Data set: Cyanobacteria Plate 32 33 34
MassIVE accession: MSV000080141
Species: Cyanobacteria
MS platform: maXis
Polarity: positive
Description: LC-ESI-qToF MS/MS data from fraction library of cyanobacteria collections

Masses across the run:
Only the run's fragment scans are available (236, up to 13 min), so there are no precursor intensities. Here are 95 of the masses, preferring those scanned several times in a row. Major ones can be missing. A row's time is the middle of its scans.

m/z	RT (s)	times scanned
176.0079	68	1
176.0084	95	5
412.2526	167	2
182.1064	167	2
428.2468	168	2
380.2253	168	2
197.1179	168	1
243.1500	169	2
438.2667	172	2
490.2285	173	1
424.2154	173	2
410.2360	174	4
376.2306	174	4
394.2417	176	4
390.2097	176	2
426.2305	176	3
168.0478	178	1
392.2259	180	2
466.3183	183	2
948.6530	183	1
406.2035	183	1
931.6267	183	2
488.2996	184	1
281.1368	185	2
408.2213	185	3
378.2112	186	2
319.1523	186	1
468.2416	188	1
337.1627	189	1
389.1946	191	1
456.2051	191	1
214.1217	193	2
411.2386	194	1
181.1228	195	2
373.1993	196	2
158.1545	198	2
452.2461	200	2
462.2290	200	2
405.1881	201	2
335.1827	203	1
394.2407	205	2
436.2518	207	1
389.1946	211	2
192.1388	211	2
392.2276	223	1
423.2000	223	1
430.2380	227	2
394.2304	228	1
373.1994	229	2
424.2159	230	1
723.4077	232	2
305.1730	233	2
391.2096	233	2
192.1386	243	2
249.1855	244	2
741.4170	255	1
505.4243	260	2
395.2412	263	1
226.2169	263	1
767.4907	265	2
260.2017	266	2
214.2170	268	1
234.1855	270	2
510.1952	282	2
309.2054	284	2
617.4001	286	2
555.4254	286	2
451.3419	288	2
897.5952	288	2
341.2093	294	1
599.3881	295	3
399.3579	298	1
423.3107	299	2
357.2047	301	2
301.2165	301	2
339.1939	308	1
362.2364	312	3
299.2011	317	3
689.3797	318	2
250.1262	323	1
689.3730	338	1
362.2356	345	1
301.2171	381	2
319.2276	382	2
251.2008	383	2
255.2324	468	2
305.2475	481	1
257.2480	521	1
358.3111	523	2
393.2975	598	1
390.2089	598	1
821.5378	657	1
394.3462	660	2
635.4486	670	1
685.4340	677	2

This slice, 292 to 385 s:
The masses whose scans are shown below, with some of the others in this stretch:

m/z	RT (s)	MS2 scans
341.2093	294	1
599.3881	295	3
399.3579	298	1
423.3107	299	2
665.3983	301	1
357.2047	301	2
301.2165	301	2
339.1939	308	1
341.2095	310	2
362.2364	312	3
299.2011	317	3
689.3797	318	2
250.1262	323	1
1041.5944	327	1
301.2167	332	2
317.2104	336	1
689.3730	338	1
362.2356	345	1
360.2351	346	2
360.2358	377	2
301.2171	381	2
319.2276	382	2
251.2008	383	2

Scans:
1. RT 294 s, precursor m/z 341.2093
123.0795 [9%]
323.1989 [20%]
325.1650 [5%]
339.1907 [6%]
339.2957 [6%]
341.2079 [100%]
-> The ion is C20H30NaO3+.
Peak assignments: 341.2079: C20H30NaO3+ (precursor) | 323.1989: C20H28NaO2+ loss of H2O | 123.0795: C8H11O+

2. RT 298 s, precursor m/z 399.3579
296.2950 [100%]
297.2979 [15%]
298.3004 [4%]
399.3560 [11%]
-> [M+H]+ of C23H46N2O3; probably pendecamaine, CCCCCCCCCCCCCCCC(=O)NCCC[N+](C)(C)CC(=O)[O-] or a near isomer. Likely class: Carboxylic acids and derivatives.
Peak assignments: 399.3560: C23H47N2O3+ (precursor) | 296.2950: C19H38NO+ loss of C4H9NO2

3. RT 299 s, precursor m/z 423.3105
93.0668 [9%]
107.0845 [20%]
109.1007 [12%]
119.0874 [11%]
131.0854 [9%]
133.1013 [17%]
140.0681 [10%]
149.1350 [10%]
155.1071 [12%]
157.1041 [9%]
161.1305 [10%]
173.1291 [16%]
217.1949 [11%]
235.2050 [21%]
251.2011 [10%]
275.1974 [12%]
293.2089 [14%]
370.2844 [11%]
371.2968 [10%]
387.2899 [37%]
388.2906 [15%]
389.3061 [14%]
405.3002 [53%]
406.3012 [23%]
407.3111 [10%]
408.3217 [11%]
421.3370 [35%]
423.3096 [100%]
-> The ion is C25H43O5+.

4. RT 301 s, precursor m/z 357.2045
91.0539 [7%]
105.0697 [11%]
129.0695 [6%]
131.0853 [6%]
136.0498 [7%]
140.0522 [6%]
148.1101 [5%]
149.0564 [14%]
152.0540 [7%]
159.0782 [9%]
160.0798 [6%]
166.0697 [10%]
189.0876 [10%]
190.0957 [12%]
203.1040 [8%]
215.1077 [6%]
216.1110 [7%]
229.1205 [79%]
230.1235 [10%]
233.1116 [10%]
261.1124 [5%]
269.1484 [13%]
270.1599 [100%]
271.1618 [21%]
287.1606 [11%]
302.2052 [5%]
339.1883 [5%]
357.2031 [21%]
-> Small ions: 131.0853 C10H11+, 129.0695 C10H9+, 105.0697 C8H9+, 91.0539 C7H7+.

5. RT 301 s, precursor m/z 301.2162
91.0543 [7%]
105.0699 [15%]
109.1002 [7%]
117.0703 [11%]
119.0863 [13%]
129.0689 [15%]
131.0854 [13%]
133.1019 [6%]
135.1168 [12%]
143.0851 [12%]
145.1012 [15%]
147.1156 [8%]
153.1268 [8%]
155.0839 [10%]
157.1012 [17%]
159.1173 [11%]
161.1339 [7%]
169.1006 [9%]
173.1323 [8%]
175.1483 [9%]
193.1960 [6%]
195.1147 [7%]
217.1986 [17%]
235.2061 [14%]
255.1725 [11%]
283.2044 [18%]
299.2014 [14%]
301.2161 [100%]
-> The ion is C20H29O2+.
Peak assignments: 301.2161: C20H29O2+ (precursor) | 283.2044: C20H27O+ loss of H2O | 255.1725: C18H23O+ loss of C2H6O | 235.2061: C16H27O+ loss of C4H2O | 193.1960: C14H25+ loss of C6H4O2 | 175.1483: C13H19+ loss of C7H10O2 | 173.1323: C13H17+ loss of C7H12O2 | 169.1006: C13H13+ loss of C7H16O2 | 159.1173: C12H15+ loss of C8H14O2 | 157.1012: C12H13+ loss of C8H16O2 | 153.1268: C10H17O+ loss of C10H12O | 145.1012: C11H13+ loss of C9H16O2 | 143.0851: C11H11+ loss of C9H18O2 | 135.1168: C10H15+ loss of C10H14O2 | 133.1019: C10H13+ loss of C10H16O2 | 131.0854: C10H11+ loss of C10H18O2 | 129.0689: C10H9+ loss of C10H20O2 | 119.0863: C9H11+ loss of C11H18O2 | 117.0703: C9H9+ loss of C11H20O2 | 109.1002: C8H13+ loss of C12H16O2 | 105.0699: C8H9+ loss of C12H20O2 | 91.0543: C7H7+

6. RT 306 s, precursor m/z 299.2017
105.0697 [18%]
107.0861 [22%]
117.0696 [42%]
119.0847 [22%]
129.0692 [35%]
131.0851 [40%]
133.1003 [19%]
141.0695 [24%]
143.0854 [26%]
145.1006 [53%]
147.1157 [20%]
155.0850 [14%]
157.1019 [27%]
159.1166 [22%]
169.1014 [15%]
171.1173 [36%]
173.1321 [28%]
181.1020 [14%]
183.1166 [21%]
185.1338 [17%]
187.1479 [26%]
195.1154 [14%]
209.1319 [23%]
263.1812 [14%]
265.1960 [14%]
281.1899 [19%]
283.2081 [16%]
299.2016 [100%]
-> The ion is C20H27O2+.
Peak assignments: 299.2016: C20H27O2+ (precursor) | 281.1899: C20H25O+ loss of H2O | 209.1319: C16H17+ loss of C4H10O2 | 195.1154: C15H15+ loss of C5H12O2 | 187.1479: C14H19+ loss of C6H8O2 | 183.1166: C14H15+ loss of C6H12O2 | 181.1020: C14H13+ loss of C6H14O2 | 173.1321: C13H17+ loss of C7H10O2 | 171.1173: C13H15+ loss of C7H12O2 | 169.1014: C13H13+ loss of C7H14O2 | 159.1166: C12H15+ loss of C8H12O2 | 157.1019: C12H13+ loss of C8H14O2 | 155.0850: C12H11+ loss of C8H16O2 | 147.1157: C11H15+ loss of C9H12O2 | 145.1006: C11H13+ loss of C9H14O2 | 143.0854: C11H11+ loss of C9H16O2 | 141.0695: C11H9+ loss of C9H18O2 | 133.1003: C10H13+ loss of C10H14O2 | 131.0851: C10H11+ loss of C10H16O2 | 129.0692: C10H9+ loss of C10H18O2 | 119.0847: C9H11+ loss of C11H16O2 | 117.0696: C9H9+ loss of C11H18O2 | 107.0861: C8H11+ loss of C12H16O2 | 105.0697: C8H9+ loss of C12H18O2

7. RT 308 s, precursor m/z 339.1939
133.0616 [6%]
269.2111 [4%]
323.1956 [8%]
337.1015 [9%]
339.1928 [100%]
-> Tentative composition C20H28NaO3+. A better scan would help confirm this.

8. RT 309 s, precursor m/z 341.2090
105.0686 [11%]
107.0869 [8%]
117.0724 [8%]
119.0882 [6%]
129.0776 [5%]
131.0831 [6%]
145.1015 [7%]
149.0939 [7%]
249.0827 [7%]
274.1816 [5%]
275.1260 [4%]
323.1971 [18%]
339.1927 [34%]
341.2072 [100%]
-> Tentative composition C20H30NaO3+.

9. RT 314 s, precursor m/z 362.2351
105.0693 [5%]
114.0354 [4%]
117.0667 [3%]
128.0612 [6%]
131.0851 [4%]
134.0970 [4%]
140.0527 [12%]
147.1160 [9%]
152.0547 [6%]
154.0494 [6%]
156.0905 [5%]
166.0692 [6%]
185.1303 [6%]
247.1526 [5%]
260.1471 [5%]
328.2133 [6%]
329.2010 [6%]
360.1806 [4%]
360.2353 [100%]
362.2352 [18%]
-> Small ions: 147.1160 C11H15+, 105.0693 C8H9+.

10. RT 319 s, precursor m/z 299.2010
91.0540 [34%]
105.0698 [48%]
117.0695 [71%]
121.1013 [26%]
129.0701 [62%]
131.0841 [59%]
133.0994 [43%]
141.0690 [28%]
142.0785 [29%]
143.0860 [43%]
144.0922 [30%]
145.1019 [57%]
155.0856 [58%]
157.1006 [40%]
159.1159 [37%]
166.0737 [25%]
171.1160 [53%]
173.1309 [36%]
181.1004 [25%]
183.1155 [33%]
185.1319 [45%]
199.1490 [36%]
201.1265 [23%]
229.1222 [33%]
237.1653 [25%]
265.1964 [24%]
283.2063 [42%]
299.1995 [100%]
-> The ion is C20H27O2+.
Peak assignments: 299.1995: C20H27O2+ (precursor) | 229.1222: C15H17O2+ loss of C5H10 | 201.1265: C14H17O+ loss of C6H10O | 199.1490: C15H19+ loss of C5H8O2 | 185.1319: C14H17+ loss of C6H10O2 | 183.1155: C14H15+ loss of C6H12O2 | 181.1004: C14H13+ loss of C6H14O2 | 171.1160: C13H15+ loss of C7H12O2 | 159.1159: C12H15+ loss of C8H12O2 | 157.1006: C12H13+ loss of C8H14O2 | 155.0856: C12H11+ loss of C8H16O2 | 145.1019: C11H13+ loss of C9H14O2 | 144.0922: C11H12+• | 143.0860: C11H11+ loss of C9H16O2 | 142.0785: C11H10+• | 141.0690: C11H9+ loss of C9H18O2 | 129.0701: C10H9+ loss of C10H18O2 | 121.1013: C9H13+ loss of C11H14O2 | 117.0695: C9H9+ loss of C11H18O2 | 105.0698: C8H9+ loss of C12H18O2 | 91.0540: C7H7+

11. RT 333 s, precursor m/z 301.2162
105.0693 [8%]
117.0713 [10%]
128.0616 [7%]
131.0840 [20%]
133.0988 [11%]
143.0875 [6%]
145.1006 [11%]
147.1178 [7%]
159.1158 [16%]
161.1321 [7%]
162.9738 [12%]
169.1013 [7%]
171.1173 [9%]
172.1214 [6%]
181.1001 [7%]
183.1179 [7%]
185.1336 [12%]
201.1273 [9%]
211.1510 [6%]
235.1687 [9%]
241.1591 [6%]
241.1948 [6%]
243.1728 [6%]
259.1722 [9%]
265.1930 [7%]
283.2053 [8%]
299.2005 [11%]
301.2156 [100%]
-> The ion is C20H29O2+.

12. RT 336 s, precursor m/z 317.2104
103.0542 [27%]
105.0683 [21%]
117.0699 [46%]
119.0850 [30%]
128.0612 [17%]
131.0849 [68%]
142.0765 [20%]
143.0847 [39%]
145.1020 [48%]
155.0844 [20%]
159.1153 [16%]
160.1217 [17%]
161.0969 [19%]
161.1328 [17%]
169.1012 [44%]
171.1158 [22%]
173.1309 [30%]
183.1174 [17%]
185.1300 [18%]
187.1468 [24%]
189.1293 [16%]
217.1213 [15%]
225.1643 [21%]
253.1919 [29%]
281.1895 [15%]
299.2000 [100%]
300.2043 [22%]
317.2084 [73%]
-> The ion is C20H29O3+.
Peak assignments: 317.2084: C20H29O3+ (precursor) | 299.2000: C20H27O2+ loss of H2O | 281.1895: C20H25O+ loss of 2 H2O | 225.1643: C17H21+ loss of C3H8O3 | 217.1213: C14H17O2+ loss of C6H12O | 187.1468: C14H19+ loss of C6H10O3 | 183.1174: C14H15+ loss of C6H14O3 | 171.1158: C13H15+ loss of C7H14O3 | 169.1012: C13H13+ loss of C7H16O3 | 161.1328: C12H17+ loss of C8H12O3 | 161.0969: C11H13O+ loss of C9H16O2 | 155.0844: C12H11+ loss of C8H18O3 | 145.1020: C11H13+ loss of C9H16O3 | 143.0847: C11H11+ loss of C9H18O3 | 142.0765: C11H10+• | 131.0849: C10H11+ loss of C10H18O3 | 128.0612: C10H8+• | 119.0850: C9H11+ loss of C11H18O3 | 117.0699: C9H9+ | 103.0542: C8H7+

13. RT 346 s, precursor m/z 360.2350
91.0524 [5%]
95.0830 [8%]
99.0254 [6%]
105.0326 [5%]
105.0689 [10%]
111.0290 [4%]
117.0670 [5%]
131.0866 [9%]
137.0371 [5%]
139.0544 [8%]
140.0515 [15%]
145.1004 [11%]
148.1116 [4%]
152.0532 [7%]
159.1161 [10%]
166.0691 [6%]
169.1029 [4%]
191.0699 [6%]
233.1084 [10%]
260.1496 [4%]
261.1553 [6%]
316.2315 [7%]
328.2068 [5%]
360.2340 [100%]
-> Tentative composition C22H34NOS+. A better scan would help confirm this.

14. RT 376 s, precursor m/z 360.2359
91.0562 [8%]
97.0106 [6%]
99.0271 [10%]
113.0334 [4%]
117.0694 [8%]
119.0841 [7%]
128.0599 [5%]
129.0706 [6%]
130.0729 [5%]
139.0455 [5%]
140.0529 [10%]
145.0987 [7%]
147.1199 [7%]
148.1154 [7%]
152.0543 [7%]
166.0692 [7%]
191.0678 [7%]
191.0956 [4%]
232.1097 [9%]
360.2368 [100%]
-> Tentative composition C22H34NOS+.
Ranked candidates for C22H33NOS [M+H]+: Curacin D, C=CCC(CCC=CC=CCCC=CC1CSC(C2CC2C)=N1)OC 30% | CC=CC=C(C=C(C)SCCCCOCc1ccccc1)CCCN 10% | C=CCC(O)CCC(C)=CC=CCCC=CC1CSC(C2CC2C)=N1 7% | something else 53%
Peak assignments: 360.2368: C22H34NOS+ (precursor) | 166.0692: C9H12NS+ loss of C13H22O | 148.1154: C7H18NS+ | 147.1199: C8H19S+ | 140.0529: C7H10NS+ | 139.0455: C7H9NS+• | 129.0706: C10H9+ | 117.0694: C9H9+ | 99.0271: C5H7S+ | 97.0106: C5H5S+

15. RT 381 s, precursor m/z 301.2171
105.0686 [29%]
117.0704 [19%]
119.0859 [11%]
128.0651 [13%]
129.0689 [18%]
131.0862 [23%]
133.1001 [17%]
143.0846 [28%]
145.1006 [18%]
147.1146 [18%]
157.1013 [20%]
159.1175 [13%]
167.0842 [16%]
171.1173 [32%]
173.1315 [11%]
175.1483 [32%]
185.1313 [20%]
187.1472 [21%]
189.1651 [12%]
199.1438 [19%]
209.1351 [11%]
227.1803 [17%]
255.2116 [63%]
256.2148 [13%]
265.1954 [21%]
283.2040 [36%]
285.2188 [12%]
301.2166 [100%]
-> The ion is C20H29O2+.
Peak assignments: 301.2166: C20H29O2+ (precursor) | 283.2040: C20H27O+ loss of H2O | 265.1954: C20H25+ loss of 2 H2O | 255.2116: C19H27+ loss of CH2O2 | 227.1803: C17H23+ loss of C3H6O2 | 187.1472: C14H19+ loss of C6H10O2 | 185.1313: C14H17+ loss of C6H12O2 | 175.1483: C13H19+ loss of C7H10O2 | 173.1315: C13H17+ loss of C7H12O2 | 171.1173: C13H15+ loss of C7H14O2 | 159.1175: C12H15+ loss of C8H14O2 | 157.1013: C12H13+ loss of C8H16O2 | 145.1006: C11H13+ loss of C9H16O2 | 143.0846: C11H11+ loss of C9H18O2 | 133.1001: C10H13+ loss of C10H16O2 | 131.0862: C10H11+ loss of C10H18O2 | 129.0689: C10H9+ loss of C10H20O2 | 119.0859: C9H11+ loss of C11H18O2 | 117.0704: C9H9+ loss of C11H20O2

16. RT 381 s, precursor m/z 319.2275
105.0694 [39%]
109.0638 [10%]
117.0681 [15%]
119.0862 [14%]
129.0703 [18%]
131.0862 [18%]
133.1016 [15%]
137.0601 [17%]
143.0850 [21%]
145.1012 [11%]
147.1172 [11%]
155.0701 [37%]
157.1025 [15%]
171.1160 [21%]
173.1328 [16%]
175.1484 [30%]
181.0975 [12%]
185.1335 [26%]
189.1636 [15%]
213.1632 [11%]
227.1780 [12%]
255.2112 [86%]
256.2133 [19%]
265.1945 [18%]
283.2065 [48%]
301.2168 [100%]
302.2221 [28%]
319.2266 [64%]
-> The ion is C20H31O3+.
Peak assignments: 319.2266: C20H31O3+ (precursor) | 301.2168: C20H29O2+ loss of H2O | 283.2065: C20H27O+ loss of 2 H2O | 265.1945: C20H25+ loss of 3 H2O | 255.2112: C19H27+ loss of CH2O2 + H2O | 227.1780: C17H23+ loss of C3H8O3 | 213.1632: C16H21+ loss of C4H10O3 | 189.1636: C14H21+ loss of C6H10O3 | 185.1335: C14H17+ loss of C6H14O3 | 175.1484: C13H19+ loss of C7H12O3 | 173.1328: C13H17+ loss of C7H14O3 | 171.1160: C13H15+ loss of C7H16O3 | 155.0701: C8H11O3+ loss of C12H20 | 147.1172: C11H15+ loss of C9H16O3 | 145.1012: C11H13+ loss of C9H18O3 | 143.0850: C11H11+ loss of C9H20O3 | 137.0601: C8H9O2+ loss of C12H22O | 133.1016: C10H13+ loss of C10H18O3 | 131.0862: C10H11+ loss of C10H20O3 | 129.0703: C10H9+ loss of C10H22O3 | 119.0862: C9H11+ | 109.0638: C7H9O+ | 105.0694: C8H9+

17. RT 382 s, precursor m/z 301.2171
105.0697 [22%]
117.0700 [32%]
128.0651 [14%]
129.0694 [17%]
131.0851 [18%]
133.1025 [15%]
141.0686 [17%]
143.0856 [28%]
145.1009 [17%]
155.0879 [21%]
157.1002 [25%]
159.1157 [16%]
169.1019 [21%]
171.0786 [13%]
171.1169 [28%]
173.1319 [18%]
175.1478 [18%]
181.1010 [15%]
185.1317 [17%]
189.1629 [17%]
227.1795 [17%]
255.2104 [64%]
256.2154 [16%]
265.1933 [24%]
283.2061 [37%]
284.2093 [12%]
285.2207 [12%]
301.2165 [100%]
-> The ion is C20H29O2+.
Peak assignments: 301.2165: C20H29O2+ (precursor) | 283.2061: C20H27O+ loss of H2O | 265.1933: C20H25+ loss of 2 H2O | 255.2104: C19H27+ loss of CH2O2 | 227.1795: C17H23+ loss of C3H6O2 | 189.1629: C14H21+ loss of C6H8O2 | 185.1317: C14H17+ loss of C6H12O2 | 175.1478: C13H19+ loss of C7H10O2 | 173.1319: C13H17+ loss of C7H12O2 | 171.1169: C13H15+ loss of C7H14O2 | 169.1019: C13H13+ loss of C7H16O2 | 159.1157: C12H15+ loss of C8H14O2 | 157.1002: C12H13+ loss of C8H16O2 | 145.1009: C11H13+ loss of C9H16O2 | 143.0856: C11H11+ loss of C9H18O2 | 131.0851: C10H11+ loss of C10H18O2 | 129.0694: C10H9+ loss of C10H20O2 | 117.0700: C9H9+ loss of C11H20O2 | 105.0697: C8H9+ loss of C12H20O2

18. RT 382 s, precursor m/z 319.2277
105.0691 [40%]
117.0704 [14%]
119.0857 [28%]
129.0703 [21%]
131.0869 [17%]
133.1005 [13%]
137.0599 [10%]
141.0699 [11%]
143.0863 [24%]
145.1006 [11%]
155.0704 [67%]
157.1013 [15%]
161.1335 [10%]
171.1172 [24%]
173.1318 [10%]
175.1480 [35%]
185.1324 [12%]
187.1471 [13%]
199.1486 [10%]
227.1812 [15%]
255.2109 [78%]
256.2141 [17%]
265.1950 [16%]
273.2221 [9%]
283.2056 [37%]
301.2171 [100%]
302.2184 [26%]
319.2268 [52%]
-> The ion is C20H31O3+.
Peak assignments: 319.2268: C20H31O3+ (precursor) | 301.2171: C20H29O2+ loss of H2O | 283.2056: C20H27O+ loss of 2 H2O | 273.2221: C19H29O+ loss of CH2O2 | 265.1950: C20H25+ loss of 3 H2O | 255.2109: C19H27+ loss of CH2O2 + H2O | 199.1486: C15H19+ loss of C5H12O3 | 187.1471: C14H19+ loss of C6H12O3 | 185.1324: C14H17+ loss of C6H14O3 | 175.1480: C13H19+ loss of C7H12O3 | 173.1318: C13H17+ loss of C7H14O3 | 171.1172: C13H15+ loss of C7H16O3 | 161.1335: C12H17+ loss of C8H14O3 | 157.1013: C12H13+ loss of C8H18O3 | 155.0704: C8H11O3+ loss of C12H20 | 145.1006: C11H13+ loss of C9H18O3 | 143.0863: C11H11+ loss of C9H20O3 | 141.0699: C11H9+ | 137.0599: C8H9O2+ loss of C12H22O | 133.1005: C10H13+ loss of C10H18O3 | 129.0703: C10H9+ loss of C10H22O3 | 119.0857: C9H11+ | 117.0704: C9H9+ | 105.0691: C8H9+

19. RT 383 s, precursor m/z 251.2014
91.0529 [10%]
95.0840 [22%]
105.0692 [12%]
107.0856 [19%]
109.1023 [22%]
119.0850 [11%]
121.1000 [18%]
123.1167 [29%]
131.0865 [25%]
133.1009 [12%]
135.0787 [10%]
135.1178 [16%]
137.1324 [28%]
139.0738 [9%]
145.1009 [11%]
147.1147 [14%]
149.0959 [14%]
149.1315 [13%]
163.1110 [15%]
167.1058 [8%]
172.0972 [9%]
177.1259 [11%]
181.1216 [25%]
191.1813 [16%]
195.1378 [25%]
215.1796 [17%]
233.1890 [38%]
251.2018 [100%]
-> Tentatively the lipid FA 16:3 (C16H26O2, [M+H]+). A better scan would help confirm this.
Peak assignments: 251.2018: C16H27O2+ (precursor) | 233.1890: C16H25O+ loss of H2O | 215.1796: C16H23+ loss of 2 H2O | 195.1378: C12H19O2+ loss of C4H8 | 181.1216: C11H17O2+ loss of C5H10 | 167.1058: C10H15O2+ loss of C6H12 | 163.1110: C11H15O+ loss of C5H12O | 149.1315: C11H17+ loss of C5H10O2 | 149.0959: C10H13O+ loss of C6H14O | 137.1324: C10H17+ loss of C6H10O2 | 135.1178: C10H15+ loss of C6H12O2 | 133.1009: C10H13+ loss of C6H14O2 | 131.0865: C10H11+ | 123.1167: C9H15+ loss of C7H12O2 | 119.0850: C9H11+ loss of C7H16O2 | 107.0856: C8H11+ loss of C8H16O2 | 105.0692: C8H9+ loss of C8H18O2

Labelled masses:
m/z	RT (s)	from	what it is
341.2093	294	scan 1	C20H30NaO3+
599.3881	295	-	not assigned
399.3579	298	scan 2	likely pendecamaine or an isomer, C23H46N2O3 [M+H]+, usually a lab contaminant
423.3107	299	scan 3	probably C25H43O5+
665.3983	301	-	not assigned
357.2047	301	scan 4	not assigned
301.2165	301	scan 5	C20H29O2+
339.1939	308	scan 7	tentatively C20H28NaO3+
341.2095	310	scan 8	tentatively C20H30NaO3+
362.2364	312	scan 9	not assigned
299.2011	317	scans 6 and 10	C20H27O2+
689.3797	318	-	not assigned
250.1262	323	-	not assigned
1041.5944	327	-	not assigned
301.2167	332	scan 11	probably C20H29O2+
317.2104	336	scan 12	C20H29O3+
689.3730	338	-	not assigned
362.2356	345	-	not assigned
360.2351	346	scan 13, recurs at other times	tentatively C22H34NOS+ (perhaps background, or a peak's tail)
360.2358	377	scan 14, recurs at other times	tentatively C22H34NOS+ (perhaps background, or a peak's tail)
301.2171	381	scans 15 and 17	C20H29O2+
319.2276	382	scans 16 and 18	C20H31O3+
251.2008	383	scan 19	tentatively FA 16:3, C16H26O2 [M+H]+